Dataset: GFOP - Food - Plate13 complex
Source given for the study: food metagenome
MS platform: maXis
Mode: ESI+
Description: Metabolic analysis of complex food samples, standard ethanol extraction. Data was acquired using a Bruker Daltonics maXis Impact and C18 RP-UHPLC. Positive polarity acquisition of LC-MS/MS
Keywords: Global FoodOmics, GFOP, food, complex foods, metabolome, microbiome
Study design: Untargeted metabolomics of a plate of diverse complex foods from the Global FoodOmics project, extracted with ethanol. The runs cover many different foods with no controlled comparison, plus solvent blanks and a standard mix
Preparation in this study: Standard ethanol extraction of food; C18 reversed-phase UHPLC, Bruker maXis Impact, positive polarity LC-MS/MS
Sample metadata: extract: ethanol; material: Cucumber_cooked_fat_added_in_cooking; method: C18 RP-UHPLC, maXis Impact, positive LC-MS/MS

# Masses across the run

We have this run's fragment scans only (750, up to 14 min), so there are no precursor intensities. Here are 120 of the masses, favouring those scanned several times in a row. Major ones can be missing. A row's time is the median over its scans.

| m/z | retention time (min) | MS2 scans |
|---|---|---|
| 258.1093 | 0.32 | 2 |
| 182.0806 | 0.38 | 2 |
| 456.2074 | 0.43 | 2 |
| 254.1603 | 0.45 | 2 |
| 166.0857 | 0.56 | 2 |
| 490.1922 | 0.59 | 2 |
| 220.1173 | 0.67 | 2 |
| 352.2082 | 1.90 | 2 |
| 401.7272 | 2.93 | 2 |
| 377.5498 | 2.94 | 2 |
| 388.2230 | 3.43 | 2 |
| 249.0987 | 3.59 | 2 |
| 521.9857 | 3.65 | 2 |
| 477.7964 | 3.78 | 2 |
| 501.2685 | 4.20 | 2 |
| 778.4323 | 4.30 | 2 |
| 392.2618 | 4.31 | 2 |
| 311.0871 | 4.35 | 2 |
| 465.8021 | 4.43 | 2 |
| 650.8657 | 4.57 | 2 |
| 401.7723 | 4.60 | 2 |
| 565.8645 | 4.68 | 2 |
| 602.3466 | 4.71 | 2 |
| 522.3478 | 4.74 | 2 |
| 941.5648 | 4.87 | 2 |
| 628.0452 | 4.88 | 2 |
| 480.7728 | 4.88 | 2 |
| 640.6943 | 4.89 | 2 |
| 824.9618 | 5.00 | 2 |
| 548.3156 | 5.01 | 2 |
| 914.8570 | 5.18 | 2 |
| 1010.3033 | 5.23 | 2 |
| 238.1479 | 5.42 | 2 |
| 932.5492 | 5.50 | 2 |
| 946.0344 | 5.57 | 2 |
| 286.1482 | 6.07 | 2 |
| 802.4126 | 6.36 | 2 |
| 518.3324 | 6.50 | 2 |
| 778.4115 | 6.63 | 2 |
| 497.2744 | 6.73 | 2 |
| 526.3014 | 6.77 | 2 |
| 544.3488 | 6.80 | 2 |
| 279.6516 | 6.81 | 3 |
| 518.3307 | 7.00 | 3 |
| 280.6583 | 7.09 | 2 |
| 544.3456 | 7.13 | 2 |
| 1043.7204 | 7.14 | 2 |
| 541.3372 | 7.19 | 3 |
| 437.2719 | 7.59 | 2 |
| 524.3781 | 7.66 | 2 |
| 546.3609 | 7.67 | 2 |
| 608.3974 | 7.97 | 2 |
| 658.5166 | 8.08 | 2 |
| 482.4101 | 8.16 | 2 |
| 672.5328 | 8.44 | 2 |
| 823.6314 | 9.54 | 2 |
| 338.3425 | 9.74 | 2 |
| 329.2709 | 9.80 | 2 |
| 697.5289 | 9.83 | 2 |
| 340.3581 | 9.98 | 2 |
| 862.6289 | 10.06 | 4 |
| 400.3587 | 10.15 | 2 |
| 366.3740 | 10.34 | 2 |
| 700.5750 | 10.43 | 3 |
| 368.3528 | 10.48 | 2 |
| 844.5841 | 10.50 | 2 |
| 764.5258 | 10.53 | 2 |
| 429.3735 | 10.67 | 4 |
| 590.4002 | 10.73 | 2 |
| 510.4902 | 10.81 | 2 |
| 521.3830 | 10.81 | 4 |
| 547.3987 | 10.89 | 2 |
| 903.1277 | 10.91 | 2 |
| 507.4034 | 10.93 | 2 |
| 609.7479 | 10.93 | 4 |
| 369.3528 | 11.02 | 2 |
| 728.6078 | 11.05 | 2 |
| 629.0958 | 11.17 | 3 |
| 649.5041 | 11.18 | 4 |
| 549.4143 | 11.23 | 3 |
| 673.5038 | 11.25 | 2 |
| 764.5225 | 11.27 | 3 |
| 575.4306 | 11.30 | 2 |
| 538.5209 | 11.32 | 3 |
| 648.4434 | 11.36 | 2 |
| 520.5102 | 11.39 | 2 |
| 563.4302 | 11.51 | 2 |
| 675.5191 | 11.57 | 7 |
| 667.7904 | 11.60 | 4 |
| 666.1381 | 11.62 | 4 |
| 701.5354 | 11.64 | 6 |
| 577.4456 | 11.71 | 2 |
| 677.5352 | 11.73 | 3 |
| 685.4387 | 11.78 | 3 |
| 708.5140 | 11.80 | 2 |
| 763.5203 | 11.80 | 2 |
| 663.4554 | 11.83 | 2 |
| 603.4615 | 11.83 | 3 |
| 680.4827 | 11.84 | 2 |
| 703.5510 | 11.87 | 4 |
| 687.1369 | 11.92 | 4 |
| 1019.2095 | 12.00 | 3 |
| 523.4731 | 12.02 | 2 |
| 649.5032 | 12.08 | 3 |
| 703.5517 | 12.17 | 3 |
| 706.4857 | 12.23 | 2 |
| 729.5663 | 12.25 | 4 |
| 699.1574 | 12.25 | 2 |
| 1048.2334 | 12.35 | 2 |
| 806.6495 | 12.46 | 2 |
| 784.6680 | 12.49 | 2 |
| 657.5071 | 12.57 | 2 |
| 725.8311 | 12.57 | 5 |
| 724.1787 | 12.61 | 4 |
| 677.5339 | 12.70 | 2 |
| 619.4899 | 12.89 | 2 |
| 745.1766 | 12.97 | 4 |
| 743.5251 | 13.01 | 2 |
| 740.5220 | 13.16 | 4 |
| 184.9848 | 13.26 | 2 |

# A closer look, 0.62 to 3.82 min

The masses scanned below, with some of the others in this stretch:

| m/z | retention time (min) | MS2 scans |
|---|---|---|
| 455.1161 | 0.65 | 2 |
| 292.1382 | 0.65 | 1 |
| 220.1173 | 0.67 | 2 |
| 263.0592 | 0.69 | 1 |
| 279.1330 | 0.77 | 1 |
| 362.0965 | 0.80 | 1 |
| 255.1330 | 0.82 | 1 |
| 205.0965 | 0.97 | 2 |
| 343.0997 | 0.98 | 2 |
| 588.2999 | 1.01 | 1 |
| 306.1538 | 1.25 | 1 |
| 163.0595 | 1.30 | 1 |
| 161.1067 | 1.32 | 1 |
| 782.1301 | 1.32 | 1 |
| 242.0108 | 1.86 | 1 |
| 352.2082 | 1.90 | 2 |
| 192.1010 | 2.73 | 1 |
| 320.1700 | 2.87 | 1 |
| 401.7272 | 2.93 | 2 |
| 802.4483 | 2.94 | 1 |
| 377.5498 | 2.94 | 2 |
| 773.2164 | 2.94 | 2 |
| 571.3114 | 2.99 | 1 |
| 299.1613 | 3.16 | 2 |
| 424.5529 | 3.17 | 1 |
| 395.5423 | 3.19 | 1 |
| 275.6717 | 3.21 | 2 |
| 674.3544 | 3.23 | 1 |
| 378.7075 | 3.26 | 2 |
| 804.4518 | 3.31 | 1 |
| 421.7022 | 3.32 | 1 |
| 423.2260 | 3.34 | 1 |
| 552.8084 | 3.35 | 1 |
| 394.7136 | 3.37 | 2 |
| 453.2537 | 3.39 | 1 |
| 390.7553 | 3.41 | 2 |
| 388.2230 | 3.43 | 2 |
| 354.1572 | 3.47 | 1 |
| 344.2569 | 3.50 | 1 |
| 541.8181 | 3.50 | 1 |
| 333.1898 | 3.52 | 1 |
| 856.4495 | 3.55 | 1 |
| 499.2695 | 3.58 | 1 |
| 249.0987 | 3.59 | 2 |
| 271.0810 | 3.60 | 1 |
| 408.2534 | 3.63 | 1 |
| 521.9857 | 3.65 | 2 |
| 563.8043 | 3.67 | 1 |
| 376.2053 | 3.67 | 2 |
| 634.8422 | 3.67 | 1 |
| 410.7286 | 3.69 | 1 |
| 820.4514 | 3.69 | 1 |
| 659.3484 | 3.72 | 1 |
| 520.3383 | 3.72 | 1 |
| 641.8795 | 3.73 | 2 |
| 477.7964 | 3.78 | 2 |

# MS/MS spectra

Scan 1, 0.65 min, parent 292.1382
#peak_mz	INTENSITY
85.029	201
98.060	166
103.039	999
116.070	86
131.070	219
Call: Ranked ion formulas (unconfirmed): C12H22NO7+, score 0.68; C10H23NNaO7+, score 0.11. Assuming C12H22NO7+: fragments: 131.070 C6H11O3+, 103.039 C4H7O3+, 98.060 C5H8NO+, 85.029 C4H5O2+.

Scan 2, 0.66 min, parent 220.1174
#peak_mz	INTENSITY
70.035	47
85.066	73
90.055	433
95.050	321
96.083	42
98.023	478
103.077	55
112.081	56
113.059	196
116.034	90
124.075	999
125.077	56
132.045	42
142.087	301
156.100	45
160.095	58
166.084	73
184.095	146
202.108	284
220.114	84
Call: Formula C9H17NO5, ion [M+H]+. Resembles pantothenic acid (CC(C)(CO)C(O)C(=O)NCCC(=O)O) but not peak for peak; possibly an isomer.

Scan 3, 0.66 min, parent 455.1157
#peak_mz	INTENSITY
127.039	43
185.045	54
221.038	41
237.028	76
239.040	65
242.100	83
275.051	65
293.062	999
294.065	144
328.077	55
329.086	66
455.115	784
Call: Likely formula C18H24O12 ([M+Na]+, ion C18H24NaO12+).
Structure candidates for C18H24O12 [M+Na]+, most likely first:
  Griselinoside, COC(=O)C1=COC(OC2OC(CO)C(O)C(O)C2O)C2C(C(=O)OC)CC(=O)C12 (24%)
  Asperulosidic acid, CC(=O)OCC1=CC(O)C2C(C(=O)O)=COC(OC3OC(CO)C(O)C(O)C3O)C12 (8%)
  something else (68%)

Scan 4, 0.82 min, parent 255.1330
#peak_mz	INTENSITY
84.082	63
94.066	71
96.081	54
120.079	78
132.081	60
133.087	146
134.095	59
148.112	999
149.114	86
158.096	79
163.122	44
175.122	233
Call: Peaks explained: 175.122 C11H15N2+, 148.112 C10H14N+, 133.087 C6H13O3+. Likely formula C12H18N2O4 ([M+H]+, ion C12H19N2O4+).

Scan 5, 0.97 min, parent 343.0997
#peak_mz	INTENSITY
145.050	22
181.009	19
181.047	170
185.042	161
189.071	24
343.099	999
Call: Precursor loses C6H10O5 to 181.047. Assigned ions: 181.047 C7H10NaO4+, 145.050 C6H9O4+. Ion formula probably C13H20NaO9+.

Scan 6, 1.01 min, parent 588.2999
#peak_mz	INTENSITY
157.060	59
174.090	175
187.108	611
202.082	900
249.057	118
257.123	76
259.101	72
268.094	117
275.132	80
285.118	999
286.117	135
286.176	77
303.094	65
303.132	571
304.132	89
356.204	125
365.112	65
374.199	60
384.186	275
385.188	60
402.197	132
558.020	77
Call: Fragment formulas: 187.108 C8H15N2O3+, 157.060 C6H9N2O3+. Likely formula C24H41N7O10 ([M+H]+, ion C24H42N7O10+).

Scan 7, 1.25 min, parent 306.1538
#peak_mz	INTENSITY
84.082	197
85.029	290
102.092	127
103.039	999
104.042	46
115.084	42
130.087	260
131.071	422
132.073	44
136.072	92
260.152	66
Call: Assigned product ions: 131.071 C6H11O3+, 130.087 C6H12NO2+, 103.039 C4H7O3+, 102.092 C5H12NO+, 85.029 C4H5O2+, 84.082 C5H10N+. Ion formula probably C13H24NO7+.

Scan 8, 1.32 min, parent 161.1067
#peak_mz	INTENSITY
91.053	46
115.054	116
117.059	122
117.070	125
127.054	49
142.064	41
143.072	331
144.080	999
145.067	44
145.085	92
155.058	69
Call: Precursor loses NH3 to 144.080. Ranked ion formulas (unconfirmed): C10H13N2+, score 0.90. If right, neutral C10H12N2, [M+H]+. Assuming C10H13N2+: fragments: 144.080 C10H10N+, 117.070 C9H9+, 115.054 C9H7+, 91.053 C7H7+.

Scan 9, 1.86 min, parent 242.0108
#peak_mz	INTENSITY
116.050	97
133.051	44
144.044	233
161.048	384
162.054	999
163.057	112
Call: Assigned product ions: 162.054 C9H8NO2+, 144.044 C9H6NO+, 116.050 C8H6N+. Likely formula C9H7NO5S ([M+H]+, ion C9H8NO5S+).
Structure candidates for C9H7NO5S [M+H]+, most likely first:
  (2-oxo-1H-quinolin-8-yl) hydrogen sulfate, O=c1ccc2cccc(OS(=O)(=O)O)c2[nH]1 (24%)
  (8-hydroxyquinolin-5-yl) hydrogen sulfate, O=S(=O)(O)Oc1ccc(O)c2ncccc12 (10%)
  2,8-Quinolinediol 2-sulfate, O=S(=O)(O)Oc1ccc2cccc(O)c2n1 (3%)
  something else (63%)

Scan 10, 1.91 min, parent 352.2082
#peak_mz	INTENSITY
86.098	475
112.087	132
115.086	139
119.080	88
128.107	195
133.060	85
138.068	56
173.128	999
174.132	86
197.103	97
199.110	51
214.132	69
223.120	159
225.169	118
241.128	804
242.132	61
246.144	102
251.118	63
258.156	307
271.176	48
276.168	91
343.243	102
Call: Small ions: 115.086 C5H11N2O+, 86.098 C5H12N+. Ranked ion formulas (unconfirmed): C14H30N3O7+, score 0.09.

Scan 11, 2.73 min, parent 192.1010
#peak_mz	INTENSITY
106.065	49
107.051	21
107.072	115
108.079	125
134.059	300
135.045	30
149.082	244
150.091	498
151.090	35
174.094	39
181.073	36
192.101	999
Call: Fragments: 150.091 C9H12NO+, 135.045 C8H7O2+, 134.059 C8H8NO+, 108.079 C7H10N+, 107.051 C7H7O+, 106.065 C7H8N+. Composition C11H14NO2+; not identified further. Likely class: Pyridines and derivatives.

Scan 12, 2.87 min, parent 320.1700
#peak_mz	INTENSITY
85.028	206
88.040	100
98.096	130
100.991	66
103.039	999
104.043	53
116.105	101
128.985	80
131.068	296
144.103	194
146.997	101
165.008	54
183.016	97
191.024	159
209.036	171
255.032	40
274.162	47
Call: Fragment formulas: 131.068 C6H11O3+, 103.039 C4H7O3+. Likely formula C14H25NO7 ([M+H]+, ion C14H26NO7+).

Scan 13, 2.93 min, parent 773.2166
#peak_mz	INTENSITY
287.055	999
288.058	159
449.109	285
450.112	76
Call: Composition C33H41O21+; not identified further. Likely class: Flavonoids.

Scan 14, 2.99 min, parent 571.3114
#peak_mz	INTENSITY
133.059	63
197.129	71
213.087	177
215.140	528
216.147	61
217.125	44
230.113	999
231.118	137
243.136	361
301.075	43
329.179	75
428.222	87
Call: Peaks explained: 230.113 C9H16N3O4+, 215.140 C10H19N2O3+, 197.129 C10H17N2O2+. Likely formula C25H42N6O9 ([M+H]+, ion C25H43N6O9+). Likely class: Polypeptides.
Structure candidates for C25H42N6O9 [M+H]+, most likely first:
  CCC(C)C(NC(=O)C(N)CCC(=O)O)C(=O)NC(C(=O)N1CCCC1C(=O)NC(CC(N)=O)C(=O)O)C(C)C (49%)
  something else (51%)

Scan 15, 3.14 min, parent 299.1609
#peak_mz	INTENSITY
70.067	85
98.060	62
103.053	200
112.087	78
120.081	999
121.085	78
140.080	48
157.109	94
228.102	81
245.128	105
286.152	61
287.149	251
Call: Precursor loses 3 H2O to 245.128. Ranked ion formulas (unconfirmed): C14H23N2O5+, score 0.21.

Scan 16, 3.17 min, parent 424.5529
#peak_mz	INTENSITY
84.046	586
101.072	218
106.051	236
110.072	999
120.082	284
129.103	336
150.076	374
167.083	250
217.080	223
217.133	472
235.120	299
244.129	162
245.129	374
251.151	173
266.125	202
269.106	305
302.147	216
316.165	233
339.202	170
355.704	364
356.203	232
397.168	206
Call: Small ions: 101.072 C4H9N2O+, 84.046 C4H6NO+.

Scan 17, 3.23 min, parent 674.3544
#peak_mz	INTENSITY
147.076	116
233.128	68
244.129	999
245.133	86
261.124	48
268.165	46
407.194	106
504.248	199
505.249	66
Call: Fragment formulas: 233.128 C13H17N2O2+, 147.076 C5H11N2O3+. Tentatively CC(N)C(=O)NC(C(=O)N1CCCC1C(=O)NC(Cc1ccc(O)cc1)C(=O)N1CCCC1C(=O)NC(CCC(N)=O)C(=O)O)C(C)C or a related isomer (C32H47N7O9, [M+H]+).

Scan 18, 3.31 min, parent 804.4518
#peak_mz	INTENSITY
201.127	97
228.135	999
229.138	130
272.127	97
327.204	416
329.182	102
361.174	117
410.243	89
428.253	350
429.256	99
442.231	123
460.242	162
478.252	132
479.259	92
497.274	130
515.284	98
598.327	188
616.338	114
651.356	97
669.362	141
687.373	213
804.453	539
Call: Assigned ions: 228.135 C10H18N3O3+, 201.127 C14H17O+. Likely formula C34H61N9O13 ([M+H]+, ion C34H62N9O13+).
Structure candidates for C34H61N9O13 [M+H]+, most likely first:
  CC(NC(=O)C(NC(=O)C(CO)NC(=O)C(NC(=O)C(NC(=O)C(CCC(N)=O)NC(=O)C(N)C(C)C)C(C)C)C(C)O)C(C)O)C(=O)NC(C(=O)O)C(C)C (in silico) (13%)
  something else (87%)

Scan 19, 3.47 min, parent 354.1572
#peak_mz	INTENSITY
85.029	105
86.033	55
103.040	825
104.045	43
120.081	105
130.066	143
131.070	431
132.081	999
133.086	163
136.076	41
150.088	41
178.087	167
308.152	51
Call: Ranked ion formulas (unconfirmed): C17H24NO7+, score 0.71; C14H28NO7S+, score 0.25. If right, neutral C17H23NO7, [M+H]+. Assuming C17H24NO7+: fragment formulas: 178.087 C10H12NO2+, 132.081 C9H10N+, 131.070 C6H11O3+, 130.066 C9H8N+, 103.040 C4H7O3+, 85.029 C4H5O2+.

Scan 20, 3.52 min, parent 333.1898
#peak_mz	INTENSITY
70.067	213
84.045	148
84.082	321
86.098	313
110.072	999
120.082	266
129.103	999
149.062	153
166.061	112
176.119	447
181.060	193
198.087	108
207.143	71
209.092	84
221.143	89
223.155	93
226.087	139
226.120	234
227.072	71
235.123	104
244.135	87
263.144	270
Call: Small ions: 86.098 C5H12N+, 84.082 C5H10N+, 84.045 C4H6NO+, 70.067 C4H8N+.

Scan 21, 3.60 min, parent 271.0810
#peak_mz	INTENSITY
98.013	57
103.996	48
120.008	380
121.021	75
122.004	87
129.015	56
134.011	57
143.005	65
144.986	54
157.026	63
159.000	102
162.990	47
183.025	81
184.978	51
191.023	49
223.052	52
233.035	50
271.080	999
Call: Composition C10H16NaO7+; not identified further. This ion alone may not settle the call.

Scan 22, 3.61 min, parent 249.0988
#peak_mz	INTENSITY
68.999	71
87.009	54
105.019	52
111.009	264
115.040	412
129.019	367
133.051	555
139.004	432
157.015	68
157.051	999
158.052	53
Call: Fragment formulas: 157.051 C7H9O4+, 133.051 C5H9O4+, 129.019 C5H5O4+, 115.040 C5H7O3+, 111.009 C5H3O3+, 68.999 C3HO2+. Likely formula C10H16O7 ([M+H]+, ion C10H17O7+).
Structure candidates for C10H16O7 [M+H]+, most likely first:
  5-ethoxy-3-ethoxycarbonyl-3-hydroxy-5-oxopentanoic acid, CCOC(=O)CC(O)(CC(=O)O)C(=O)OCC (18%)
  CCOC(=O)CC(O)(CC(=O)OCC)C(=O)O (12%)
  2-ethoxy-2-(2-ethoxy-2-oxoethyl)butanedioic acid, CCOC(=O)CC(CC(=O)O)(OCC)C(=O)O (3%)
  something else (67%)

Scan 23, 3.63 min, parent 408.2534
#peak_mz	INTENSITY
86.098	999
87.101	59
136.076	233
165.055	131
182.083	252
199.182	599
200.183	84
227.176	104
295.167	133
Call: Fragment formulas: 199.182 C11H23N2O+, 182.083 C9H12NO3+, 136.076 C8H10NO+, 86.098 C5H12N+. Tentatively Ile-Ile-Tyr, CCC(C)C(N)C(=O)NC(C(=O)NC(Cc1ccc(O)cc1)C(=O)O)C(C)CC or a related isomer (C21H33N3O5, [M+H]+). Likely class: Polypeptides.
Structure candidates for C21H33N3O5 [M+H]+, most likely first:
  Ile-Ile-Tyr, CCC(C)C(N)C(=O)NC(C(=O)NC(Cc1ccc(O)cc1)C(=O)O)C(C)CC (14%)
  Ile-Leu-Tyr, CCC(C)C(N)C(=O)NC(CC(C)C)C(=O)NC(Cc1ccc(O)cc1)C(=O)O (8%)
  Leu-Leu-Tyr, CC(C)CC(N)C(=O)NC(CC(C)C)C(=O)NC(Cc1ccc(O)cc1)C(=O)O (6%)
  Leu-Ile-Tyr, CCC(C)C(NC(=O)C(N)CC(C)C)C(=O)NC(Cc1ccc(O)cc1)C(=O)O (6%)
  something else (66%)

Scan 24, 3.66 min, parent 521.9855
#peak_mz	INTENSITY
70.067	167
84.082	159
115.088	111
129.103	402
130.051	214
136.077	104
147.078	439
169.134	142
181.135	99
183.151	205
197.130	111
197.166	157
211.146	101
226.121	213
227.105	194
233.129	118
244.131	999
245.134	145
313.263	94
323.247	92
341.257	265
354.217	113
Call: Small ions: 115.088 C5H11N2O+, 84.082 C5H10N+.

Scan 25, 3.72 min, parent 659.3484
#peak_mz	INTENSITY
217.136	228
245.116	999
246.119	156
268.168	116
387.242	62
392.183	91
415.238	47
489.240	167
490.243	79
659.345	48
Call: [M+H]+ of C32H46N6O9; probably CC(NC(=O)C(N)C(C)C)C(=O)N1CCCC1C(=O)NC(Cc1ccccc1)C(=O)N1CCCC1C(=O)NC(CCC(=O)O)C(=O)O or a near isomer. Likely class: Carboxylic acids and derivatives.

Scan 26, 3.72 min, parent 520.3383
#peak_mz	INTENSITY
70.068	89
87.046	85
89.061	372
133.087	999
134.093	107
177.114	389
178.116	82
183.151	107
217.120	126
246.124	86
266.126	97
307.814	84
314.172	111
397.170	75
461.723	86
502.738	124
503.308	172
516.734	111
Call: Precursor loses NH3 to 503.308. Fragments: 177.114 C8H17O4+, 133.087 C6H13O3+. Likely undecaethylene glycol, OCCOCCOCCOCCOCCOCCOCCOCCOCCOCCOCCO (C22H46O12, [M+NH4]+). Likely class: Organooxygen compounds.
Structure candidates for C22H46O12 [M+NH4]+, most likely first:
  undecaethylene glycol, OCCOCCOCCOCCOCCOCCOCCOCCOCCOCCOCCO (80%)
  something else (20%)

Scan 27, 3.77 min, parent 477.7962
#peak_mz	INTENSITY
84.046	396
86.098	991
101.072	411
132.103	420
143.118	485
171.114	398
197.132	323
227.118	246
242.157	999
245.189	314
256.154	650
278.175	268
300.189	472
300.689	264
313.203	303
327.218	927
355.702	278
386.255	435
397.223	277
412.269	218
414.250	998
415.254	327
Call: Small ions: 101.072 C4H9N2O+, 86.098 C5H12N+, 84.046 C4H6NO+.

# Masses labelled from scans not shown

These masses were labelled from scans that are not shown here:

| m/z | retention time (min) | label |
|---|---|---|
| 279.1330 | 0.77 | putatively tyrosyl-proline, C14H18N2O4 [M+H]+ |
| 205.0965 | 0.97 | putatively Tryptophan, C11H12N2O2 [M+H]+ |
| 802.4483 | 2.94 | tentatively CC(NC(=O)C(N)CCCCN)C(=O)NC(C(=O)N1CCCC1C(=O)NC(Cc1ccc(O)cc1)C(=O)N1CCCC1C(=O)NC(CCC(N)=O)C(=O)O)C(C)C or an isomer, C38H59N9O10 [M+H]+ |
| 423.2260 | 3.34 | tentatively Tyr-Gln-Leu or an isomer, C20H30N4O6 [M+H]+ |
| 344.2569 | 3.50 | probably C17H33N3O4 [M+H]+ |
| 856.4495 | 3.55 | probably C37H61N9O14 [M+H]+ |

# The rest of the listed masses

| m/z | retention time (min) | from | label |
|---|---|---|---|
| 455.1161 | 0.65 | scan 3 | probably C18H24O12 [M+Na]+ |
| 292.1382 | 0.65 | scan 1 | not assigned |
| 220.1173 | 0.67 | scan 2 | tentatively pantothenic acid or an isomer, C9H17NO5 [M+H]+ |
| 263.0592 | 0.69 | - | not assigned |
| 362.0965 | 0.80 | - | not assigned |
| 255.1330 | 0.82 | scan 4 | probably C12H18N2O4 [M+H]+ |
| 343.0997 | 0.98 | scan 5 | tentatively C13H20NaO9+ |
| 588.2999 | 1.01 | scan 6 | probably C24H41N7O10 [M+H]+ |
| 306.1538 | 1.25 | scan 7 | tentatively C13H24NO7+ |
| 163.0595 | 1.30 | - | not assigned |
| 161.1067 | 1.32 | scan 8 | not assigned |
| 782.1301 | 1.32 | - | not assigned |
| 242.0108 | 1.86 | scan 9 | probably C9H7NO5S [M+H]+ |
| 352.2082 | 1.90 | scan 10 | not assigned |
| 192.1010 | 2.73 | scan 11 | C11H14NO2+ |
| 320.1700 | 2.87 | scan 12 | probably C14H25NO7 [M+H]+ |
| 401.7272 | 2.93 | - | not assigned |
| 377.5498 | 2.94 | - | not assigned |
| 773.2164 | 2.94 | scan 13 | C33H41O21+ |
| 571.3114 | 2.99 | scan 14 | probably C25H42N6O9 [M+H]+ |
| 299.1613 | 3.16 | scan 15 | not assigned |
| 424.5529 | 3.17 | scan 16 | not assigned |
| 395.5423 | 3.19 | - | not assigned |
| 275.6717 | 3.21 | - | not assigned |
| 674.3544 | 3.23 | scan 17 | tentatively CC(N)C(=O)NC(C(=O)N1CCCC1C(=O)NC(Cc1ccc(O)cc1)C(=O)N1CCCC1C(=O)NC(CCC(N)=O)C(=O)O)C(C)C or an isomer, C32H47N7O9 [M+H]+ |
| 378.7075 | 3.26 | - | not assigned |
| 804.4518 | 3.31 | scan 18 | probably C34H61N9O13 [M+H]+ |
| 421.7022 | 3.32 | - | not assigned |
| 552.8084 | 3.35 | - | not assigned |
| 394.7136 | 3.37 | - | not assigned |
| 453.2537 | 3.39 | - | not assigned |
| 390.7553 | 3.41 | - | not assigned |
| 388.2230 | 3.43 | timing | probably [M+2Na-H]+ of the molecule that gives 344.2569 (C17H33N3O4) |
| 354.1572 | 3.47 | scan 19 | not assigned |
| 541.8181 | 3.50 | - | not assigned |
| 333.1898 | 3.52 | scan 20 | not assigned |
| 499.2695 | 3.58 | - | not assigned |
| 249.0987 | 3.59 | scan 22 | probably C10H16O7 [M+H]+ |
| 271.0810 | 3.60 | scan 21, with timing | probably [M+Na]+ of the molecule that gives 249.0987 (C10H16O7) |
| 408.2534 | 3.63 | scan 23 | tentatively Ile-Ile-Tyr or an isomer, C21H33N3O5 [M+H]+ |
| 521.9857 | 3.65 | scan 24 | not assigned |
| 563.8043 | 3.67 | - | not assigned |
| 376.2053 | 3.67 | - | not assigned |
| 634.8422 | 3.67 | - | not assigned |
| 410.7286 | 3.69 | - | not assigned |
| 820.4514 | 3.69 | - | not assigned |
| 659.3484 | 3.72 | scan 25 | likely CC(NC(=O)C(N)C(C)C)C(=O)N1CCCC1C(=O)NC(Cc1ccccc1)C(=O)N1CCCC1C(=O)NC(CCC(=O)O)C(=O)O or an isomer, C32H46N6O9 [M+H]+ |
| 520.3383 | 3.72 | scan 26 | likely undecaethylene glycol, C22H46O12 [M+NH4]+, usually a lab contaminant |
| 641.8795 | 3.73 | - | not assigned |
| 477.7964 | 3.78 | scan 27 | not assigned |

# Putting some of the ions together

- At 3.50 min, 2 masses probably come from one molecule, C17H33N3O4: 344.2569 [M+H]+ and 388.2230 [M+2Na-H]+.
- At 3.59 min, 2 masses probably come from one molecule, C10H16O7: 249.0987 [M+H]+ and 271.0810 [M+Na]+.